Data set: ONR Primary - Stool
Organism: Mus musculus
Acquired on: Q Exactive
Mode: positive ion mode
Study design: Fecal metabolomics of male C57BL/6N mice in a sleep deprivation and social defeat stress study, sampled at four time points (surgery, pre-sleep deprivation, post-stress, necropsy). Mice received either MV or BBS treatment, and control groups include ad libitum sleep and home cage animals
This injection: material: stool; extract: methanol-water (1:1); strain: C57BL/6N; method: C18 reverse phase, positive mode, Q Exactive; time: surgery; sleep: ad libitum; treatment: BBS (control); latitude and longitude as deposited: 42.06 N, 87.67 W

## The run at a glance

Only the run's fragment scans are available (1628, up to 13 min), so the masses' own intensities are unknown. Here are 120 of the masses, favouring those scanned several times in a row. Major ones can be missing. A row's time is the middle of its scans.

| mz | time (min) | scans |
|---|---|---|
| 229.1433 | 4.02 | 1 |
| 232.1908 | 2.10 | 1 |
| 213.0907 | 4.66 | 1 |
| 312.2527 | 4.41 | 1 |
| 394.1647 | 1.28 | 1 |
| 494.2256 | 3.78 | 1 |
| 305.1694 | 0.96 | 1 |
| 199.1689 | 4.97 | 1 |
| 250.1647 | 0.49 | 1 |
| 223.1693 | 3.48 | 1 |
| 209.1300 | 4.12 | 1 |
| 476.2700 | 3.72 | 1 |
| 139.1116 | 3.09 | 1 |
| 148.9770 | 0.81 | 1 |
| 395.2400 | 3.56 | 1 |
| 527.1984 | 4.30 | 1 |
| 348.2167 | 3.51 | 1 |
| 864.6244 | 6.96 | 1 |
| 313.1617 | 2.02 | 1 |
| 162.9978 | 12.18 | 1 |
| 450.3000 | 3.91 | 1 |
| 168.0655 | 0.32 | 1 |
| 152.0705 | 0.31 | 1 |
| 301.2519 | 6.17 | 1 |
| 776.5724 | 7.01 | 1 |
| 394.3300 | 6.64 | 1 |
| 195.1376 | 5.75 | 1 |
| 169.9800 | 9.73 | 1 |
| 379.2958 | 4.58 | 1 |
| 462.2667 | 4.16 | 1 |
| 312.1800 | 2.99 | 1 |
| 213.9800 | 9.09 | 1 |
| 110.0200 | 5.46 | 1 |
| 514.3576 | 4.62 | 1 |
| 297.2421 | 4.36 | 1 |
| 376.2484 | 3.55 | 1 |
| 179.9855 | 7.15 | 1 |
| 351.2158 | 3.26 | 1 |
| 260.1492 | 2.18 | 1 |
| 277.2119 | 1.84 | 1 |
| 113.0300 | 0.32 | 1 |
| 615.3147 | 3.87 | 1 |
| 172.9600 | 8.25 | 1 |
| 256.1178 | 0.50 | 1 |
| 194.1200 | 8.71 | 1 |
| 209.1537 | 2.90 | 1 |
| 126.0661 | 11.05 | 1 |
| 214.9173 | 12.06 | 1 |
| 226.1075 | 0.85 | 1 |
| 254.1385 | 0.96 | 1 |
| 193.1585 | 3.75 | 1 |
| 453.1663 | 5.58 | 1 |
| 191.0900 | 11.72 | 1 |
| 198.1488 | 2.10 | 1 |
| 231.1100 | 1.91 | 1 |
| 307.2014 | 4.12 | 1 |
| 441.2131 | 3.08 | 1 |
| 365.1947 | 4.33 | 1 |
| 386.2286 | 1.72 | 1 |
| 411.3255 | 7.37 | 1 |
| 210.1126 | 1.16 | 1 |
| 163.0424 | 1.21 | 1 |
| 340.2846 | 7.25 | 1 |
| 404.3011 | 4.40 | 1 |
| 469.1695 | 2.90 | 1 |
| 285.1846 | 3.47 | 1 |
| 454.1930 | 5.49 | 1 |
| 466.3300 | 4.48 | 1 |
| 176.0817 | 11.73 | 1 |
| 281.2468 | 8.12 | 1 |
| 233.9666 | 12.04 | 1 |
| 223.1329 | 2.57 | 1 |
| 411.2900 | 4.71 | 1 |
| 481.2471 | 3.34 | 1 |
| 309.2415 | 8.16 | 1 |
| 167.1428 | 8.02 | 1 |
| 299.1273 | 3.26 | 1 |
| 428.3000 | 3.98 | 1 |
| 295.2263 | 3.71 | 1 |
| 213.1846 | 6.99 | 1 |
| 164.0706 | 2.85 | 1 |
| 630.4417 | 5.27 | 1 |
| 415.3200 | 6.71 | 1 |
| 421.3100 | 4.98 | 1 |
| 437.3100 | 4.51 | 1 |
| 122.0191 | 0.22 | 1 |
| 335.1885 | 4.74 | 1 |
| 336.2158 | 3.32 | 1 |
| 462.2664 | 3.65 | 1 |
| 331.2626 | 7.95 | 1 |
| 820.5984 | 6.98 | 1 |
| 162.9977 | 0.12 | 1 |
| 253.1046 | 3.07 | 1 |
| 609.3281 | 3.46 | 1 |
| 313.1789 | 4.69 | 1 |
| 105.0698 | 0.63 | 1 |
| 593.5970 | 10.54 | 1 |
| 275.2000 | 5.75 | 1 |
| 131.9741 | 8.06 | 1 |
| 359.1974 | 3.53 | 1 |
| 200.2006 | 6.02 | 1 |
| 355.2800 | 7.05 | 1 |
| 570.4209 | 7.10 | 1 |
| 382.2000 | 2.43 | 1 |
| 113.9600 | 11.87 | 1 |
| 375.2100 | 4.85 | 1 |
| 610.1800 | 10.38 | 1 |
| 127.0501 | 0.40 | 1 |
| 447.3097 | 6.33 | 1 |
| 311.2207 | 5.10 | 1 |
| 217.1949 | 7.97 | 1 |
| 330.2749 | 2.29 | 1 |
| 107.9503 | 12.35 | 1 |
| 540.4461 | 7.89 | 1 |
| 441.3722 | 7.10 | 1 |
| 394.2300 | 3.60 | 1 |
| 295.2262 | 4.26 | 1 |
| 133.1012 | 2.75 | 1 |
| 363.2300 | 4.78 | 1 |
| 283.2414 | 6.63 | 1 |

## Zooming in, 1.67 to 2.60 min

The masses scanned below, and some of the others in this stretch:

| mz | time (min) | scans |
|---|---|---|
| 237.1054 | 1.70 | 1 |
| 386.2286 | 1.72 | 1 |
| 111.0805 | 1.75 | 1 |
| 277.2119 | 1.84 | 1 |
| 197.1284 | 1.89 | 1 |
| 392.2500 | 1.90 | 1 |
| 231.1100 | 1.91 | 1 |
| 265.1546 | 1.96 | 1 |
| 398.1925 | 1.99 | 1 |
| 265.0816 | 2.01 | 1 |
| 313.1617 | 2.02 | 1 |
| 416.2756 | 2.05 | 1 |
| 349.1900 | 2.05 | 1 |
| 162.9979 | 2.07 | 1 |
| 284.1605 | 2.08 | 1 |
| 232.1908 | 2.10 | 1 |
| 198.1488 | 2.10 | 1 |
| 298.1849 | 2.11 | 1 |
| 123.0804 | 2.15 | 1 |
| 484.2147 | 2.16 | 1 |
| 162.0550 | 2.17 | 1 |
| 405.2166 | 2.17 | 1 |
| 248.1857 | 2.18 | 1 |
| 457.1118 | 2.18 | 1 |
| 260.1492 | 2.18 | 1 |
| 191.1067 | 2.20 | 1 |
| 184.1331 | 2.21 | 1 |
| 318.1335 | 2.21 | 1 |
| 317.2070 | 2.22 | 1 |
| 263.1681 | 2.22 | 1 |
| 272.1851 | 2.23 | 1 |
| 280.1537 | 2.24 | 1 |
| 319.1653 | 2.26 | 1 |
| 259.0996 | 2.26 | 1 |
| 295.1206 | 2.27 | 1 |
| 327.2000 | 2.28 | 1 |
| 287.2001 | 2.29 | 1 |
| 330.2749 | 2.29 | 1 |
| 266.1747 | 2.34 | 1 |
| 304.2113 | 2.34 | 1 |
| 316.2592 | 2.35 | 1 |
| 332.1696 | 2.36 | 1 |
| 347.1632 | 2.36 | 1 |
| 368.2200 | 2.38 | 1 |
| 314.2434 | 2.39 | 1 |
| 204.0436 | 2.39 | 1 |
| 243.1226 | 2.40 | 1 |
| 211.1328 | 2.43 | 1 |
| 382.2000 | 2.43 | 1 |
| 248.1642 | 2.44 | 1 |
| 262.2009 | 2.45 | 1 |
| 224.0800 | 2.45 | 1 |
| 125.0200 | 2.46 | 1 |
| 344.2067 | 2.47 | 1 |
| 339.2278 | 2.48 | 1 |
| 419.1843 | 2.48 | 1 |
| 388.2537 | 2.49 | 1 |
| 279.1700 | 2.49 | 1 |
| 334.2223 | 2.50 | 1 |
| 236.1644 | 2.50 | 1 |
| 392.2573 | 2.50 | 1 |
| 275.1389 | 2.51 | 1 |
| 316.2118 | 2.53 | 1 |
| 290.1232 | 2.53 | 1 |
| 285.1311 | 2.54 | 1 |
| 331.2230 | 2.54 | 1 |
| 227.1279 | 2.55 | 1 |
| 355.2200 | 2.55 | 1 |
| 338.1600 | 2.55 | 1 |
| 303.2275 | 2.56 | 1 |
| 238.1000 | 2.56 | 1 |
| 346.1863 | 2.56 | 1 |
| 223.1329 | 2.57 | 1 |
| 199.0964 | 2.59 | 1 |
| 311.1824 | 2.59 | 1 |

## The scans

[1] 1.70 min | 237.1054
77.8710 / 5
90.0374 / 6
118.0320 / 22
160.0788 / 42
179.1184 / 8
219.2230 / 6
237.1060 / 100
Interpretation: C12H17N2OS+; most likely C12H16N2OS as [M+H]+. No structure assigned. (p = 0.72).
Annotated peaks:
90.0374: C3H8NS+
118.0320: C4H8NOS+
160.0788: C7H14NOS+ (C5H3N lost)
179.1184: C10H15N2O+ (C2H2S lost)
237.1060: precursor

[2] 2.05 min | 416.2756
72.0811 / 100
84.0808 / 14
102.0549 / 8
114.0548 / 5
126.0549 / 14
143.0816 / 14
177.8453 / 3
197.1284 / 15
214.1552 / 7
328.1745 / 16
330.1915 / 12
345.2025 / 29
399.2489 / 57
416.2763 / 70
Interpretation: Formula only (level 4): C20H37N3O6, [M+H]+.
Annotated peaks:
72.0811: C4H10N+
84.0808: C5H10N+
102.0549: C4H8NO2+
114.0548: C5H8NO2+
126.0549: C6H8NO2+
143.0816: C6H11N2O2+
197.1284: C10H17N2O2+
214.1552: C10H20N3O2+
328.1745: C16H26NO6+ (C4H12N2 lost)
330.1915: C16H28NO6+ (C4H10N2 lost)
345.2025: C16H29N2O6+ (C4H9N lost)
399.2489: C20H35N2O6+ (NH3 lost)
416.2763: precursor

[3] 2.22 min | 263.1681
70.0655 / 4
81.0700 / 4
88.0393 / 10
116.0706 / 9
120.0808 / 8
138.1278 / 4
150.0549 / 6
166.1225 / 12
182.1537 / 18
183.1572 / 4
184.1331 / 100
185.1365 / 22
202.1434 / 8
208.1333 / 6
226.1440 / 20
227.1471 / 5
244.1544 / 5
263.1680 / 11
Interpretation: C12H24NO5+; most likely C12H23NO5 as [M+H]+. No structure assigned. What was isolated is the M+1 isotope of that ion. (p = 0.79)

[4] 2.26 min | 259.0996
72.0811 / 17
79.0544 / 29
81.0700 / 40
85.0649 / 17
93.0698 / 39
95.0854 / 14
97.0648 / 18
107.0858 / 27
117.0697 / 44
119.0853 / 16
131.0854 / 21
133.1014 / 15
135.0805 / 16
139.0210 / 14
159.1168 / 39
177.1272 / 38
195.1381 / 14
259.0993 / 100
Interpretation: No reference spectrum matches. Formula candidates: C15H16ClN2+, score 0.28. Low-mass fragments fit 135.0805 C9H11O+, 133.1014 C10H13+, 131.0854 C10H11+, 119.0853 C9H11+, 117.0697 C9H9+, 107.0858 C8H11+, 97.0648 C6H9O+, 95.0854 C7H11+, 93.0698 C7H9+, 85.0649 C5H9O+, 81.0700 C6H9+, 79.0544 C6H7+.

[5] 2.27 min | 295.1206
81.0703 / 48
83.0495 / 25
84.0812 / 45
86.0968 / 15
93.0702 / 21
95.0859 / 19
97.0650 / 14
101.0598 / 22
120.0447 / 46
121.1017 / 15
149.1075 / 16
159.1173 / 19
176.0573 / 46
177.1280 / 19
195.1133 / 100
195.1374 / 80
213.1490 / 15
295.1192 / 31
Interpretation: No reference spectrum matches. Formula candidates: C15H20ClN2O2+, score 0.48; C14H20N2O3P+, score 0.12. Low-mass fragments fit 159.1173 C12H15+, 149.1075 C9H13N2+, 121.1017 C9H13+, 101.0598 C5H9O2+, 97.0650 C6H9O+, 95.0859 C7H11+, 93.0702 C7H9+, 86.0968 C5H12N+, 84.0812 C5H10N+, 83.0495 C5H7O+, 81.0703 C6H9+. Commonly read as 86.0968 (leucine or isoleucine immonium), 84.0812 (lysine or pipecolate immonium), though other structures fit.

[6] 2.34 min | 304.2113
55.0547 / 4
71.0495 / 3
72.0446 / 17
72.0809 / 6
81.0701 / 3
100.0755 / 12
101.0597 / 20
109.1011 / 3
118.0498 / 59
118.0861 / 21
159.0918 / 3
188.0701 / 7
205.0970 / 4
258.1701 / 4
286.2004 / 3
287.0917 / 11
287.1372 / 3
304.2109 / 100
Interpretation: Tentative composition C15H30NO5+. (p = 0.59).
Annotated peaks:
55.0547: C4H7+
71.0495: C4H7O+
72.0446: C3H6NO+
72.0809: C4H10N+
81.0701: C6H9+
100.0755: C5H10NO+
101.0597: C5H9O2+
109.1011: C8H13+
118.0498: C4H8NO3+
118.0861: C5H12NO2+
258.1701: C13H24NO4+ (C2H6O lost)
286.2004: C15H28NO4+ (H2O lost)
304.2109: precursor

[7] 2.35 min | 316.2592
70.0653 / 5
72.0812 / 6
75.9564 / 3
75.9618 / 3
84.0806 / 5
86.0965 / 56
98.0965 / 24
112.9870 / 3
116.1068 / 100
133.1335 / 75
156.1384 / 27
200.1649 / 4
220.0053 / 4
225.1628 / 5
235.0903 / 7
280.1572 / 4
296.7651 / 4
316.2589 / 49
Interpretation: Tentative composition C16H34N3O3+. Another ion of the same compound would help confirm this. (p = 0.58).
Annotated peaks:
70.0653: C4H8N+
72.0812: C4H10N+
84.0806: C5H10N+
86.0965: C5H12N+
98.0965: C6H12N+
116.1068: C6H14NO+
133.1335: C6H17N2O+
156.1384: C9H18NO+
200.1649: C11H22NO2+
316.2589: precursor

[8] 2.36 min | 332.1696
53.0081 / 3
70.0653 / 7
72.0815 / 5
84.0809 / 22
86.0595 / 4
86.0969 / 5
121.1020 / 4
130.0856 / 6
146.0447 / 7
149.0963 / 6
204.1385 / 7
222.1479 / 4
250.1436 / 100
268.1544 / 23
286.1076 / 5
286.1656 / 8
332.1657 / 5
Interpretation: The ion is C15H26NO7+. (p = 1.00). Likely class: Carboxylic acids and derivatives.
Annotated peaks:
70.0653: C4H8N+
72.0815: C4H10N+
84.0809: C5H10N+
86.0595: C4H8NO+
86.0969: C5H12N+
121.1020: C9H13+
130.0856: C6H12NO2+
146.0447: C5H8NO4+
149.0963: C10H13O+
204.1385: C13H18NO+
222.1479: C13H20NO2+
250.1436: C14H20NO3+
268.1544: C14H22NO4+ (CH2O2 + H2O lost)
286.1656: C14H24NO5+ (CH2O2 lost)

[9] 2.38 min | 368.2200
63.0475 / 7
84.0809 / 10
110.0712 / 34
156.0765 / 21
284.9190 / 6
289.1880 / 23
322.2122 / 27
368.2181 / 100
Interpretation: C18H30N3O5+; most likely C18H29N3O5 as [M+H]+. No structure assigned. (p = 0.92).
Chance of each structure for C18H29N3O5 [M+H]+:
21% O=C(O)CCCCCCCCCCC(=O)NC(Cc1cnc[nH]1)C(=O)O (in silico)
79% none of these
Annotated peaks:
84.0809: C5H10N+
110.0712: C5H8N3+
156.0765: C6H10N3O2+
322.2122: C17H28N3O3+ (CH2O2 lost)
368.2181: precursor

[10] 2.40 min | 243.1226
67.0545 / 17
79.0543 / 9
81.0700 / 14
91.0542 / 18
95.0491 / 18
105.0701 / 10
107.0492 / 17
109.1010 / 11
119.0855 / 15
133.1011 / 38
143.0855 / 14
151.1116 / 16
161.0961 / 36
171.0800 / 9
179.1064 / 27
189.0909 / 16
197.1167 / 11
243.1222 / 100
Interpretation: Formula C12H18O5 ([M+H]+), rings plus double bonds: 4. No structure assigned.
Annotated peaks:
67.0545: C5H7+
79.0543: C6H7+
81.0700: C6H9+
91.0542: C7H7+
95.0491: C6H7O+
105.0701: C8H9+
107.0492: C7H7O+
109.1010: C8H13+
119.0855: C9H11+
133.1011: C10H13+
143.0855: C11H11+
151.1116: C10H15O+ (C2H4O4 lost)
161.0961: C11H13O+
171.0800: C12H11O+
179.1064: C11H15O2+ (CH2O2 + H2O lost)
189.0909: C12H13O2+ (3 H2O lost)
197.1167: C11H17O3+ (CH2O2 lost)
243.1222: precursor

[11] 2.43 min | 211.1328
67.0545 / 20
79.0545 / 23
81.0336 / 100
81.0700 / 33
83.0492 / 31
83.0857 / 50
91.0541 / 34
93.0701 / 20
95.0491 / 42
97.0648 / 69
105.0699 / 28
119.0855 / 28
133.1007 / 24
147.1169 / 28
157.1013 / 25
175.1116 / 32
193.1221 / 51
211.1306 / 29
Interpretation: The ion is C12H19O3+. (p = 1.00).
Chance of each structure for C12H18O3 [M+H]+:
47% 2-furan-octanoic acid, O=C(O)CCCCCCCc1ccco1
53% none of these
Annotated peaks:
67.0545: C5H7+
79.0545: C6H7+
81.0336: C5H5O+
81.0700: C6H9+
83.0492: C5H7O+
83.0857: C6H11+
91.0541: C7H7+
93.0701: C7H9+
95.0491: C6H7O+
97.0648: C6H9O+
105.0699: C8H9+
119.0855: C9H11+ (C3H8O3 lost)
133.1007: C10H13+ (C2H6O3 lost)
147.1169: C11H15+ (CH2O2 + H2O lost)
157.1013: C12H13+ (3 H2O lost)
175.1116: C12H15O+ (2 H2O lost)
193.1221: C12H17O2+ (H2O lost)
211.1306: precursor

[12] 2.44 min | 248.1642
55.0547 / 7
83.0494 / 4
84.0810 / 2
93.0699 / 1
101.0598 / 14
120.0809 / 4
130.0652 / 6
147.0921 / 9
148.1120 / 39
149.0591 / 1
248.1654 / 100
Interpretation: The ion is C15H22NO2+. (p = 1.00).
Annotated peaks:
55.0547: C4H7+
83.0494: C5H7O+
84.0810: C5H10N+
101.0598: C5H9O2+
120.0809: C8H10N+
130.0652: C9H8N+
148.1120: C10H14N+
248.1654: precursor

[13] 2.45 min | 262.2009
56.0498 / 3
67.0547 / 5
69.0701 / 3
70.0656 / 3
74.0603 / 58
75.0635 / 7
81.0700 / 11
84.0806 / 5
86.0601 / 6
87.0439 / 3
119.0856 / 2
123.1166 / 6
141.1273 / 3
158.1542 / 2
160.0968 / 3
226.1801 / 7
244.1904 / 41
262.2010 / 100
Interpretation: C13H28NO4+; most likely C13H27NO4 as [M+H]+. No structure assigned. (p = 0.83).
Annotated peaks:
56.0498: C3H6N+
67.0547: C5H7+
69.0701: C5H9+
70.0656: C4H8N+
74.0603: C3H8NO+
81.0700: C6H9+
84.0806: C5H10N+
86.0601: C4H8NO+
87.0439: C4H7O2+
119.0856: C9H11+
123.1166: C9H15+
141.1273: C9H17O+
160.0968: C7H14NO3+
226.1801: C13H24NO2+ (2 H2O lost)
244.1904: C13H26NO3+ (H2O lost)
262.2010: precursor

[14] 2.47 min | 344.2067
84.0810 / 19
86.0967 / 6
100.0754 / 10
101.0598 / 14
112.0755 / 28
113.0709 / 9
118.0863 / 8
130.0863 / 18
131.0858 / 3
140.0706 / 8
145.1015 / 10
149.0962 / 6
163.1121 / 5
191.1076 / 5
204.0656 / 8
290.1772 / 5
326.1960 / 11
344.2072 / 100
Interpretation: Best formula C17H29NO6 as [M+H]+; not identified further.
Annotated peaks:
84.0810: C5H10N+
86.0967: C5H12N+
100.0754: C5H10NO+
101.0598: C5H9O2+
112.0755: C6H10NO+
118.0863: C5H12NO2+
130.0863: C6H12NO2+
131.0858: C10H11+
140.0706: C7H10NO2+
145.1015: C11H13+
149.0962: C10H13O+
163.1121: C11H15O+
326.1960: C17H28NO5+ (H2O lost)
344.2072: precursor

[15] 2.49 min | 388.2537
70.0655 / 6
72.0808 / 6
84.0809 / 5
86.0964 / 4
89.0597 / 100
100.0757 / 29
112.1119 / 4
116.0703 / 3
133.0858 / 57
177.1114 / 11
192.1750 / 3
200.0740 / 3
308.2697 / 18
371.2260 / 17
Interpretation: The ion is C16H38NO9+. (p = 0.99). Likely class: Organooxygen compounds.
Annotated peaks:
89.0597: C4H9O2+
133.0858: C6H13O3+
177.1114: C8H17O4+
371.2260: C16H35O9+ (NH3 lost)

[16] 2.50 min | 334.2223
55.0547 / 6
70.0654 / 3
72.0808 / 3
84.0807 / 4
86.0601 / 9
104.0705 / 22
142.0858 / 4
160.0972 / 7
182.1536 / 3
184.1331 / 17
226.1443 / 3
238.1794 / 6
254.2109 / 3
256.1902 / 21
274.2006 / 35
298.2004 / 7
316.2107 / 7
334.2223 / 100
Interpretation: Tentative composition C16H32NO6+. (p = 0.60).
Annotated peaks:
55.0547: C4H7+
70.0654: C4H8N+
72.0808: C4H10N+
84.0807: C5H10N+
86.0601: C4H8NO+
104.0705: C4H10NO2+
142.0858: C7H12NO2+
160.0972: C7H14NO3+
182.1536: C11H20NO+
184.1331: C10H18NO2+
238.1794: C14H24NO2+
254.2109: C15H28NO2+ (CH4O4 lost)
256.1902: C14H26NO3+ (C2H6O3 lost)
274.2006: C14H28NO4+ (C2H4O2 lost)
298.2004: C16H28NO4+ (2 H2O lost)
316.2107: C16H30NO5+ (H2O lost)
334.2223: precursor

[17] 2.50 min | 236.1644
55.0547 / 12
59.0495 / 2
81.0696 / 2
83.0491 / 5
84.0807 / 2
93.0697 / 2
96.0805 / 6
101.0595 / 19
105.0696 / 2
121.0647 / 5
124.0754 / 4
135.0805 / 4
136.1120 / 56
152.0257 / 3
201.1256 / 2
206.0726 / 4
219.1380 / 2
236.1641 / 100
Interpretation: The ion is C14H22NO2+. (p = 1.00).
Annotated peaks:
55.0547: C4H7+
83.0491: C5H7O+
84.0807: C5H10N+
93.0697: C7H9+
96.0805: C6H10N+
101.0595: C5H9O2+
121.0647: C8H9O+
124.0754: C7H10NO+
135.0805: C9H11O+
136.1120: C9H14N+
236.1641: precursor

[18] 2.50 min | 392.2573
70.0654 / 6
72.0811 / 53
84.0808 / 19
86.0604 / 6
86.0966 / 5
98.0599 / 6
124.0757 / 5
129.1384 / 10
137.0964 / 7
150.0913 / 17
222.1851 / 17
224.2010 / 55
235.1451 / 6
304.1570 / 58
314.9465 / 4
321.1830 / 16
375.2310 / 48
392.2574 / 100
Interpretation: Formula C18H37N3O4S ([M+H]+), rings plus double bonds: 2. No structure assigned.
Annotated peaks:
70.0654: C4H8N+
72.0811: C4H10N+
84.0808: C5H10N+
86.0604: C4H8NO+
86.0966: C5H12N+
98.0599: C5H8NO+
124.0757: C7H10NO+
129.1384: C7H17N2+
137.0964: C9H13O+
150.0913: C9H12NO+
222.1851: C14H24NO+
224.2010: C14H26NO+
304.1570: C14H26NO4S+ (C4H12N2 lost)
321.1830: C14H29N2O4S+ (C4H9N lost)
375.2310: C18H35N2O4S+ (NH3 lost)
392.2574: precursor

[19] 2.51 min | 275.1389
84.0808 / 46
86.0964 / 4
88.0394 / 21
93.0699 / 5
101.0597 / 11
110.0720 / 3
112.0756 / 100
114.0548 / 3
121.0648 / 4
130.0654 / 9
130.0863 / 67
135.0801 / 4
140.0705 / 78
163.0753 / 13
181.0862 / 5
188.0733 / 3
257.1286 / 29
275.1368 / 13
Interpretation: C15H19N2O3+; most likely C15H18N2O3 as [M+H]+. No structure assigned. (p = 0.95).
Chance of each structure for C15H18N2O3 [M+H]+:
10% O=C(O)CCCCNCC(=O)c1c[nH]c2ccccc12 (in silico)
90% none of these
Annotated peaks:
84.0808: C5H10N+
86.0964: C5H12N+
88.0394: C3H6NO2+
93.0699: C7H9+
101.0597: C5H9O2+
112.0756: C6H10NO+
130.0654: C9H8N+
130.0863: C6H12NO2+
135.0801: C9H11O+
140.0705: C7H10NO2+
163.0753: C10H11O2+
181.0862: C10H13O3+ (C5H6N2 lost)
257.1286: C15H17N2O2+ (H2O lost)
275.1368: precursor

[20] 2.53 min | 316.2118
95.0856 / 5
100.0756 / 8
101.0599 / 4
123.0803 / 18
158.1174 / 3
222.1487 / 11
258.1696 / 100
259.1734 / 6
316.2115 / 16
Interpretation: Tentative composition C16H30NO5+. (p = 0.66).
Annotated peaks:
95.0856: C7H11+
100.0756: C5H10NO+
101.0599: C5H9O2+
123.0803: C8H11O+
222.1487: C13H20NO2+
258.1696: C13H24NO4+ (C3H6O lost)
316.2115: precursor

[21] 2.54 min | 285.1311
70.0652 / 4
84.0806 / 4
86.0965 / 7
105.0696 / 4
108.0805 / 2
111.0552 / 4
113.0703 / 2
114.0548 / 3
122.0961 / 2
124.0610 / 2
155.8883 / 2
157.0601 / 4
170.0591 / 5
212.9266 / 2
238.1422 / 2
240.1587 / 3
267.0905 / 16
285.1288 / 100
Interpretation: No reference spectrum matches. No formula scored well. Low-mass fragments fit 122.0961 C8H12N+, 114.0548 C5H8NO2+, 113.0703 C5H9N2O+, 111.0552 C5H7N2O+, 108.0805 C7H10N+, 105.0696 C8H9+, 86.0965 C5H12N+, 84.0806 C5H10N+, 70.0652 C4H8N+. Commonly read as 86.0965 (leucine or isoleucine immonium), 84.0806 (lysine or pipecolate immonium), 70.0652 (proline immonium), though other structures fit.

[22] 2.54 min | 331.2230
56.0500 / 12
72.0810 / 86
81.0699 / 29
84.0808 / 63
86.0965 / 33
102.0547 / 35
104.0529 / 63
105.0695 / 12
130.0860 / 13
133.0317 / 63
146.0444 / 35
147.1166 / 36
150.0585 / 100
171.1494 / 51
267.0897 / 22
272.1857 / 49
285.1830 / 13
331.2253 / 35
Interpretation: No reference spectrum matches. No formula scored well. Low-mass fragments fit 171.1494 C9H19N2O+, 147.1166 C11H15+, 130.0860 C6H12NO2+, 105.0695 C8H9+, 102.0547 C4H8NO2+, 86.0965 C5H12N+, 84.0808 C5H10N+, 81.0699 C6H9+, 72.0810 C4H10N+, 56.0500 C3H6N+. Commonly read as 86.0965 (leucine or isoleucine immonium), 84.0808 (lysine or pipecolate immonium), though other structures fit.

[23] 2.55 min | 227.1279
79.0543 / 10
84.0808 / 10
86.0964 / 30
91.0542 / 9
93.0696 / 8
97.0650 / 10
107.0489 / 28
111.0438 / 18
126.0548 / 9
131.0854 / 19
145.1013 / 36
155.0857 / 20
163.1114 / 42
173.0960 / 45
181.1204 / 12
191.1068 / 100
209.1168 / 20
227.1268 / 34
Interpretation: Precursor ion composition C12H19O4+; no structure assigned.
Annotated peaks:
79.0543: C6H7+
91.0542: C7H7+
93.0696: C7H9+
97.0650: C6H9O+
107.0489: C7H7O+
111.0438: C6H7O2+
131.0854: C10H11+
145.1013: C11H13+
155.0857: C12H11+
163.1114: C11H15O+ (CH2O2 + H2O lost)
173.0960: C12H13O+ (3 H2O lost)
191.1068: C12H15O2+ (2 H2O lost)
209.1168: C12H17O3+ (H2O lost)
227.1268: precursor

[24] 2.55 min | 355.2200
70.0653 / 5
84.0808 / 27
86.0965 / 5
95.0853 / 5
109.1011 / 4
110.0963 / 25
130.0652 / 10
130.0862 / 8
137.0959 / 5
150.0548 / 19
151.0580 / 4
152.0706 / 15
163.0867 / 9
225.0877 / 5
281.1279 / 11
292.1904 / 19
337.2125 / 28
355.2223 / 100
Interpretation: Tentative composition C18H31N2O5+. (p = 0.88).
Annotated peaks:
70.0653: C4H8N+
84.0808: C5H10N+
86.0965: C5H12N+
95.0853: C7H11+
109.1011: C8H13+
110.0963: C7H12N+
130.0652: C9H8N+
130.0862: C6H12NO2+
137.0959: C9H13O+
150.0548: C8H8NO2+
152.0706: C8H10NO2+
163.0867: C9H11N2O+
225.0877: C10H13N2O4+
292.1904: C17H26NO3+ (CH5NO2 lost)
337.2125: C18H29N2O4+ (H2O lost)
355.2223: precursor

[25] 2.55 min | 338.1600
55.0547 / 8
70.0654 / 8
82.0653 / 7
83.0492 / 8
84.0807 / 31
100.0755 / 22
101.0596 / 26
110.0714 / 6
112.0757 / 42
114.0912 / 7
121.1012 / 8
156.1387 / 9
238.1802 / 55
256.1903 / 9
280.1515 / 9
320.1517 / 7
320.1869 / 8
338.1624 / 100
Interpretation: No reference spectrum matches. Formula candidates: C17H24NO6+, score 0.88. Top candidate: [M+H]+ of C17H23NO6. Under C17H24NO6+: assigned product ions: 238.1802 C14H24NO2+, 156.1387 C9H18NO+, 121.1012 C9H13+, 114.0912 C6H12NO+, 112.0757 C6H10NO+, 101.0596 C5H9O2+, 100.0755 C5H10NO+, 84.0807 C5H10N+, 83.0492 C5H7O+, 82.0653 C5H8N+, 70.0654 C4H8N+, 55.0547 C4H7+.

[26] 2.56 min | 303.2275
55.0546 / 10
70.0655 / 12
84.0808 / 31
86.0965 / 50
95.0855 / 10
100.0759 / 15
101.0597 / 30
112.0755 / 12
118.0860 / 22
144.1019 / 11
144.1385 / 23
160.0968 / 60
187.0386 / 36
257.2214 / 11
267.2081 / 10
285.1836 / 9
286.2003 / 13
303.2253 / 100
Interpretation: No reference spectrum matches. No formula scored well. Mass differences fit NH3 to 286.2003, CH2O2 to 257.2214. Low-mass fragments fit 160.0968 C7H14NO3+, 144.1385 C8H18NO+, 144.1019 C7H14NO2+, 118.0860 C5H12NO2+, 112.0755 C6H10NO+, 101.0597 C5H9O2+, 100.0759 C5H10NO+, 95.0855 C7H11+, 86.0965 C5H12N+, 84.0808 C5H10N+, 70.0655 C4H8N+, 55.0546 C4H7+. Commonly read as 86.0965 (leucine or isoleucine immonium), 84.0808 (lysine or pipecolate immonium), 70.0655 (proline immonium), though other structures fit.

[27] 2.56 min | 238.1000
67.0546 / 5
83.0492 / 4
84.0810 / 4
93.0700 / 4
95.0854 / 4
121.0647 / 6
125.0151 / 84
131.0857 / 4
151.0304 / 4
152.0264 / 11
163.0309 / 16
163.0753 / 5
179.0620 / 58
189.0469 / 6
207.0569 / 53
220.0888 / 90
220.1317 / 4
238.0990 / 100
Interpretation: Putatively Ketamine (C13H16ClNO, [M+H]+): CNC1(c2ccccc2Cl)CCCCC1=O. Compound class: Benzene and substituted derivatives.
Annotated peaks:
67.0546: C5H7+
125.0151: C7H6Cl+ chlorobenzyl
151.0304: C9H8Cl+ (C4H9NO lost)
152.0264: C8H7ClN+ (C5H10O lost)
163.0309: C10H8Cl+ (C3H9NO lost)
179.0620: C11H12Cl+ (C2H5NO lost)
189.0469: C12H10Cl+
207.0569: C12H12ClO+ (CH5N lost)
220.0888: C13H15ClN+ (H2O lost)
238.0990: precursor

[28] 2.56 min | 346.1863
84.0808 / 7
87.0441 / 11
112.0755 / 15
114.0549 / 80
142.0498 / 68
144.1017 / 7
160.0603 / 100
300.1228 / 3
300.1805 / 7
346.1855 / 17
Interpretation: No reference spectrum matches. No formula scored well. Low-mass fragments fit 144.1017 C7H14NO2+, 142.0498 C6H8NO3+, 114.0549 C5H8NO2+, 112.0755 C6H10NO+, 87.0441 C4H7O2+, 84.0808 C5H10N+.

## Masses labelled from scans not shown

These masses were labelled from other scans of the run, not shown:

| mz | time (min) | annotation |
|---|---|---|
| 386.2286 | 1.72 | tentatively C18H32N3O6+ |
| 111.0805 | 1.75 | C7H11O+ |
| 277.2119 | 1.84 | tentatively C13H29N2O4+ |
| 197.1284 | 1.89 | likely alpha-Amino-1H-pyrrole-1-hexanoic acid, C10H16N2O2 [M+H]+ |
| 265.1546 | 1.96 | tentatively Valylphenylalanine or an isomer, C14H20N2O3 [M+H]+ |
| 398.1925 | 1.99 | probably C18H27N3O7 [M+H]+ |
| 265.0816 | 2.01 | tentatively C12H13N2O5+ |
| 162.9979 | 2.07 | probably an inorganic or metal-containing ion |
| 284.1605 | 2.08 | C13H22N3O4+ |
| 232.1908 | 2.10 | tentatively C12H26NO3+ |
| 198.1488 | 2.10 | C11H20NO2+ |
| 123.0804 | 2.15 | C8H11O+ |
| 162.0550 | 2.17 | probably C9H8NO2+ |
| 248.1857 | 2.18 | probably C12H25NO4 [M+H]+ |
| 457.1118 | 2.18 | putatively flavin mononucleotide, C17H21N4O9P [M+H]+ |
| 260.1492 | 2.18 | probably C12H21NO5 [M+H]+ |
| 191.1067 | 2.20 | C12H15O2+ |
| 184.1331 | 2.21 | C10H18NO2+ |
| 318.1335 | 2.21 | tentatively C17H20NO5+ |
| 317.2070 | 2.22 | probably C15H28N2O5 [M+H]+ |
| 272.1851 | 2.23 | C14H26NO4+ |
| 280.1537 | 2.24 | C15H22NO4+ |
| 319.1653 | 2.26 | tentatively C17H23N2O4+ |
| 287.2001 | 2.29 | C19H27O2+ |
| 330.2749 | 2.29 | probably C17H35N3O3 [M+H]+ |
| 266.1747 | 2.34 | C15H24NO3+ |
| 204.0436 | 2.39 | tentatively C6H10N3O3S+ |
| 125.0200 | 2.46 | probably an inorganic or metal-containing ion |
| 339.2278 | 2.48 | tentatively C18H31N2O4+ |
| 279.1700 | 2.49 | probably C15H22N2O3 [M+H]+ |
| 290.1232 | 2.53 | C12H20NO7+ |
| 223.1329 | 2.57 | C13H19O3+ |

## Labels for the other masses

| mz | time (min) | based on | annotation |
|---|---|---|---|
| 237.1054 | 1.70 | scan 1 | probably C12H16N2OS [M+H]+ |
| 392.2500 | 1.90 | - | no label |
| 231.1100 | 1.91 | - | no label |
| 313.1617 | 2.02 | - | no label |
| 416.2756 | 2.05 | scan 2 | probably C20H37N3O6 [M+H]+ |
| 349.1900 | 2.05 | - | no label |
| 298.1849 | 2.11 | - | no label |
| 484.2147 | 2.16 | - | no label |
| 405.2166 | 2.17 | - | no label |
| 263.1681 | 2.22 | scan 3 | perhaps an isotope peak of C12H24NO5+ |
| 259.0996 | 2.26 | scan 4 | no label |
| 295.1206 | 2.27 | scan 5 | no label |
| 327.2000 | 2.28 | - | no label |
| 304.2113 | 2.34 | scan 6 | tentatively C15H30NO5+ |
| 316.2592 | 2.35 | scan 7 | tentatively C16H34N3O3+ |
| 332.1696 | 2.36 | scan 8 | C15H26NO7+ |
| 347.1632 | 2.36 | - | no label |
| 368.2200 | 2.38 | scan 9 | probably C18H29N3O5 [M+H]+ |
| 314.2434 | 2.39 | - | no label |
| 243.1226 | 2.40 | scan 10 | probably C12H18O5 [M+H]+ |
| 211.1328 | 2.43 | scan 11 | C12H19O3+ |
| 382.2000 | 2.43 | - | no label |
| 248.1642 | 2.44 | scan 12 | C15H22NO2+ |
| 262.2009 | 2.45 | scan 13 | probably C13H27NO4 [M+H]+ |
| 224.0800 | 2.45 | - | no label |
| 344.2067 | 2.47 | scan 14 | probably C17H29NO6 [M+H]+ |
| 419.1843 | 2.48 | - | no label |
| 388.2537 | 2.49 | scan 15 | C16H38NO9+ |
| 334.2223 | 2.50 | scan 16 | tentatively C16H32NO6+ |
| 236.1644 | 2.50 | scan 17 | C14H22NO2+ |
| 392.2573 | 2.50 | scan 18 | probably C18H37N3O4S [M+H]+ |
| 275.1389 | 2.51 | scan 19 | probably C15H18N2O3 [M+H]+ |
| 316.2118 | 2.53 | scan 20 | tentatively C16H30NO5+ |
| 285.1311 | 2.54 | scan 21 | no label |
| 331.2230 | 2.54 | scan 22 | no label |
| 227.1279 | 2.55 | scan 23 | C12H19O4+ |
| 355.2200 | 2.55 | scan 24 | tentatively C18H31N2O5+ |
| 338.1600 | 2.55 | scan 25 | no label |
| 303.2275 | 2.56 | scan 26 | no label |
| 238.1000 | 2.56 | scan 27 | putatively Ketamine, C13H16ClNO [M+H]+ |
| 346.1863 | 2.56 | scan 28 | no label |
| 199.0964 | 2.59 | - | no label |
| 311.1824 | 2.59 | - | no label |